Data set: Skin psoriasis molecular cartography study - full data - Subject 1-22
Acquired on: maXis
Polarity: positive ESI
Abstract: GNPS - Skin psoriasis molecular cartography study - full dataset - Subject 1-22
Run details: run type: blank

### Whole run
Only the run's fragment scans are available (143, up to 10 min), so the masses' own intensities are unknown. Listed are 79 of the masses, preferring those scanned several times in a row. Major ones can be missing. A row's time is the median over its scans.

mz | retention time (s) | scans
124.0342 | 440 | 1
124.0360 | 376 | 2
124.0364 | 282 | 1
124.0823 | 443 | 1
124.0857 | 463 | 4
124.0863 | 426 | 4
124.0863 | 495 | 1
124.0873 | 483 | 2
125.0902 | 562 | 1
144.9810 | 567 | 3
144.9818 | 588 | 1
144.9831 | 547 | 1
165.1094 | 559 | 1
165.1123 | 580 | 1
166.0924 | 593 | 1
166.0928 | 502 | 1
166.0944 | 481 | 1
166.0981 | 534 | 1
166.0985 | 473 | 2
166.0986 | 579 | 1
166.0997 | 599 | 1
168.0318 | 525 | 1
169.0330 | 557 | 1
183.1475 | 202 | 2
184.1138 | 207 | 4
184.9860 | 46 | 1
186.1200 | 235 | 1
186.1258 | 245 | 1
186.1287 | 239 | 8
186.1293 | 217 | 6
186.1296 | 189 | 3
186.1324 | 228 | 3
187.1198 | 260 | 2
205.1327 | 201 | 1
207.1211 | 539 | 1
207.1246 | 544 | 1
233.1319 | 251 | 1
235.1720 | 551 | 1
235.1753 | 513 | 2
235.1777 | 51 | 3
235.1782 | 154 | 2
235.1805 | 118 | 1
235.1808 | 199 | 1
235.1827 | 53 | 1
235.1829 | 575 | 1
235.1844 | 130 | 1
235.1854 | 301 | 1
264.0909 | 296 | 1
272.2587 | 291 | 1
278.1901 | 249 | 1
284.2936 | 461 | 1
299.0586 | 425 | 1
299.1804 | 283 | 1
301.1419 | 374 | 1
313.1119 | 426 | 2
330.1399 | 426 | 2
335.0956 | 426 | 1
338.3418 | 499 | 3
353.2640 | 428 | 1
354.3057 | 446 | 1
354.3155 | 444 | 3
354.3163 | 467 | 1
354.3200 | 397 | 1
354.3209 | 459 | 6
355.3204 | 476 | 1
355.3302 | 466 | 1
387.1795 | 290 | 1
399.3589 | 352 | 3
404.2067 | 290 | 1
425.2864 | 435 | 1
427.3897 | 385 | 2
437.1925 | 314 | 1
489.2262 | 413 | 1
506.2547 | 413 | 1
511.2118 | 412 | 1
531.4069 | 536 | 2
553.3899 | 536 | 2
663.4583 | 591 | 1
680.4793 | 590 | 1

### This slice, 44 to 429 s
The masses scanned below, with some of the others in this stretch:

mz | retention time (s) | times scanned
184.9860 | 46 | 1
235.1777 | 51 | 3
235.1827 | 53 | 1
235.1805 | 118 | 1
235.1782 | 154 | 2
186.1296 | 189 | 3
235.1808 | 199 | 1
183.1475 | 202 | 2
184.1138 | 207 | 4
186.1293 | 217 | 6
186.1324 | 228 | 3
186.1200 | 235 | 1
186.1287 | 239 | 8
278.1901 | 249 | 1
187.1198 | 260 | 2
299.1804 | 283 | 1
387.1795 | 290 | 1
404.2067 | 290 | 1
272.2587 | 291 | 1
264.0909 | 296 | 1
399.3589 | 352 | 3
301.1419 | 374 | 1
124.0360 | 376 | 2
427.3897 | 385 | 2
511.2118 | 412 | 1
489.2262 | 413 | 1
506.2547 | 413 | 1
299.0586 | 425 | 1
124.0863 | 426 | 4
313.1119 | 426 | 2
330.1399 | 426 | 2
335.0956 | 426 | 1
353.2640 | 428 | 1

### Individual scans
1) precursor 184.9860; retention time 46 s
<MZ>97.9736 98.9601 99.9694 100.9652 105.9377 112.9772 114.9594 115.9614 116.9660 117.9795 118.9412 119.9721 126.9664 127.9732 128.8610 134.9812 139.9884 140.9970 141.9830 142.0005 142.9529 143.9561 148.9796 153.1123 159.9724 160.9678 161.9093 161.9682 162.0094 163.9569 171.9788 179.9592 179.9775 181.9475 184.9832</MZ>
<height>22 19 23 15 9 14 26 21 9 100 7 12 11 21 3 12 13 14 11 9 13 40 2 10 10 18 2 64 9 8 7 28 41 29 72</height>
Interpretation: Reads as inorganic or metal-containing ion. A better scan would help confirm this. Confidence 0.76.

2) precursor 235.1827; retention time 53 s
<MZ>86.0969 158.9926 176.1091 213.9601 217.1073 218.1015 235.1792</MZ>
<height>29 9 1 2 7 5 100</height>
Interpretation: By mass alone: 86.0969 C5H12N+. Candidate ion formulas, none certain: C11H27N2OS+, score 0.08.

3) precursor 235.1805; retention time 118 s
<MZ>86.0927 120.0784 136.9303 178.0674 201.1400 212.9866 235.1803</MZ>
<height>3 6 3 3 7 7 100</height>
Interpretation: Ion C14H23N2O+, likely [M+H]+ of C14H22N2O; structure open.

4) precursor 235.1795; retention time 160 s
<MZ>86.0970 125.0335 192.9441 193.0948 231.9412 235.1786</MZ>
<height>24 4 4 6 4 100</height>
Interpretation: Ion C14H23N2O+, likely [M+H]+ of C14H22N2O; structure open. Confidence 0.80.

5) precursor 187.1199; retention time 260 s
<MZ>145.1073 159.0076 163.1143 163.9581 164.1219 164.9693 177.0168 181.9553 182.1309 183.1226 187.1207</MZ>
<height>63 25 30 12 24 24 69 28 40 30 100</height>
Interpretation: Tentative composition C10H16N2Na+. Another ion of the same compound would help confirm this. Much of the strong signal is not assigned to this ion.

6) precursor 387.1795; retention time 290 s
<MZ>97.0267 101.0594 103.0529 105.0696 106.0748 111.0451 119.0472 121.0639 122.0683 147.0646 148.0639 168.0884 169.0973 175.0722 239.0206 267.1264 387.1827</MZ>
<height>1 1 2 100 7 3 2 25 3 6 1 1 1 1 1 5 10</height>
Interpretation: Tentatively Cc1ccc(C2OC3COC(c4ccc(C)cc4)OC3C(C(O)CO)O2)cc1 (C22H26O6, [M+H]+). Confidence 0.50.
Candidates for C22H26O6 [M+H]+, with the chance of each:
Cc1ccc(C2OC3COC(c4ccc(C)cc4)OC3C(C(O)CO)O2)cc1, p=0.50
Cc1ccc(C2OCC(C3OC(c4ccc(C)cc4)OC3C(O)CO)O2)cc1, p=0.05
Cc1ccc(C2OCC(C(O)C(O)C3COC(c4ccc(C)cc4)O3)O2)cc1, p=0.04
not listed, p=0.41

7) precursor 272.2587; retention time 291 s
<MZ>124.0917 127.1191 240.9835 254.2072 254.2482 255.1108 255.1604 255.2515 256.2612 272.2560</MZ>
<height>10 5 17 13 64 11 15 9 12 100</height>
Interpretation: Neutral losses: H2O to 254.2482. Ion formula C16H34NO2+; adduct and structure open. A better scan would help confirm this.

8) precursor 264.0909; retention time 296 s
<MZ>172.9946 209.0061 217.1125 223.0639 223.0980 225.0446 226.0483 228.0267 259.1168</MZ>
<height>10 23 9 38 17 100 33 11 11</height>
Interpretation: Reads as siloxane background ion. Confidence 0.95.

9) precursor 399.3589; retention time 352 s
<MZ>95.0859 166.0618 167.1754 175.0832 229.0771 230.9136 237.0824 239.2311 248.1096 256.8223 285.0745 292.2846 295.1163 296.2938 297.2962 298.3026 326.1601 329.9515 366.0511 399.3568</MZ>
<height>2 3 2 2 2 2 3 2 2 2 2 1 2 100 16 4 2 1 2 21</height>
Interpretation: Likely pendecamaine, CCCCCCCCCCCCCCCC(=O)NCCC[N+](C)(C)CC(=O)[O-] or a close isomer (C23H46N2O3, [M+H]+). A better scan would help confirm this. Confidence 0.75.

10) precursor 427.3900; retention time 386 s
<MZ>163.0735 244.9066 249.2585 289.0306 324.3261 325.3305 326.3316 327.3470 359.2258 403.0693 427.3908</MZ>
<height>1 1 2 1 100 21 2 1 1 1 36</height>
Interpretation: [M+H]+ of C25H50N2O3; a weak lead is carboxymethyl-dimethyl-[3-(octadecanoylamino)propyl]azanium, CCCCCCCCCCCCCCCCCC(=O)NCCC[N+](C)(C)CC(=O)[O-] or something close to it. Confidence 0.69.

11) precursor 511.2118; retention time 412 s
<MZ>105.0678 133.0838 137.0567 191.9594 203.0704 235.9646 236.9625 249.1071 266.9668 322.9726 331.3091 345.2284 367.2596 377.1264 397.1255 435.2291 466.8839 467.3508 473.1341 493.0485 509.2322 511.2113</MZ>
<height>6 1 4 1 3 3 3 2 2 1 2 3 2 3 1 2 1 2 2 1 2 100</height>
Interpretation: Tentative composition C30H32NaO6+. Another ion of the same compound would help confirm this.

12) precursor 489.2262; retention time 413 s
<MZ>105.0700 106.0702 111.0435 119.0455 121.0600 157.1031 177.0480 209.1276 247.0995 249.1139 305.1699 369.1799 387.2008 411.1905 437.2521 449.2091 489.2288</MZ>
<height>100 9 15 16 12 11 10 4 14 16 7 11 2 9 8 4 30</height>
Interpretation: Tentative composition C30H33O6+. Another ion of the same compound would help confirm this. Confidence 0.80.

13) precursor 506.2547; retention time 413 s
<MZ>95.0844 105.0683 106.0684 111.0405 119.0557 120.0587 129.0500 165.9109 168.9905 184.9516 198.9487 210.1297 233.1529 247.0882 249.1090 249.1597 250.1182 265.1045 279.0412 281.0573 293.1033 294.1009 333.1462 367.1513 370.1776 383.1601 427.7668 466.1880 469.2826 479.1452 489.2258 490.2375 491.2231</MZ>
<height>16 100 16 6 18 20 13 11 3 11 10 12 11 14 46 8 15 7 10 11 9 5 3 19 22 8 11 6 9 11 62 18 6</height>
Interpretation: Neutral losses: NH3 to 489.2258. Tentative composition C30H36NO6+. A better scan would help confirm this. Much of the strong signal is not assigned to this ion.

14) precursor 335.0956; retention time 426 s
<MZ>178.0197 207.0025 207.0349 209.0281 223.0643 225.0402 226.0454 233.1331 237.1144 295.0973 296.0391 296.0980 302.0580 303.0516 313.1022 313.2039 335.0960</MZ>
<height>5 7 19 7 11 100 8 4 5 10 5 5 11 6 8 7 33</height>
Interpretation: Reads as siloxane background ion. Confidence 0.95.

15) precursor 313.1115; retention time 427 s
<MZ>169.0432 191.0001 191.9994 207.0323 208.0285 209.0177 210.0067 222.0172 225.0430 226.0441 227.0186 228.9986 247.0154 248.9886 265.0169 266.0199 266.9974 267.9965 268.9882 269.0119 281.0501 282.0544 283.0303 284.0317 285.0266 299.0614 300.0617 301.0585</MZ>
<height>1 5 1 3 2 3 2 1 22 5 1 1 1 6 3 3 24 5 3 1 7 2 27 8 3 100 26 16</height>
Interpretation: Reads as siloxane background ion. Confidence 0.95.

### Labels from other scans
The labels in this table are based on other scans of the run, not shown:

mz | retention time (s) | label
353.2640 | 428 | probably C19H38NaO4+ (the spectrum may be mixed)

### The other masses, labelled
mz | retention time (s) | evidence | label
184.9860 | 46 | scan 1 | probably an inorganic or metal-containing ion
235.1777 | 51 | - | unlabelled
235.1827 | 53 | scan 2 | unlabelled
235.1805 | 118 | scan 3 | probably C14H22N2O [M+H]+
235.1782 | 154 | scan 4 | probably C14H22N2O [M+H]+
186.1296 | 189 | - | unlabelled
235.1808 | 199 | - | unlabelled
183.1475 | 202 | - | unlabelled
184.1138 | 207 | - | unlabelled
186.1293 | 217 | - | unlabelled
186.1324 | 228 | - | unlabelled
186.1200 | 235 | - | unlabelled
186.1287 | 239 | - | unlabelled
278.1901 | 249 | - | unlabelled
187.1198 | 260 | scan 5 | tentatively C10H16N2Na+ (the spectrum may be mixed)
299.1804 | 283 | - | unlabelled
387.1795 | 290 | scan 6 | tentatively Cc1ccc(C2OC3COC(c4ccc(C)cc4)OC3C(C(O)CO)O2)cc1, C22H26O6 [M+H]+
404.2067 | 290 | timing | probably [M+NH4]+ of the molecule that gives 387.1795 (C22H26O6)
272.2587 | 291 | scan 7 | probably C16H34NO2+
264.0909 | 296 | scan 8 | probably a siloxane background ion
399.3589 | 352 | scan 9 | likely pendecamaine or an isomer, C23H46N2O3 [M+H]+, usually a lab contaminant
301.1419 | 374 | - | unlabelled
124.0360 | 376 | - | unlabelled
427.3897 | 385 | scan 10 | tentatively carboxymethyl-dimethyl-[3-(octadecanoylamino)propyl]azanium or an isomer, C25H50N2O3 [M+H]+, usually a lab contaminant
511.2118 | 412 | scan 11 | tentatively C30H32NaO6+
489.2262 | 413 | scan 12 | tentatively C30H33O6+
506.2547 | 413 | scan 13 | tentatively C30H36NO6+ (the spectrum may be mixed)
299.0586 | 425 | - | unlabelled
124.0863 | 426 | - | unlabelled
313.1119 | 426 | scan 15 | probably a siloxane background ion
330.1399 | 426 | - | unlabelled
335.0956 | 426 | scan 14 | probably a siloxane background ion

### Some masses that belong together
- At 290 s, 2 masses probably come from one molecule, tentatively Cc1ccc(C2OC3COC(c4ccc(C)cc4)OC3C(C(O)CO)O2)cc1 (C22H26O6): 387.1795 [M+H]+ and 404.2067 [M+NH4]+.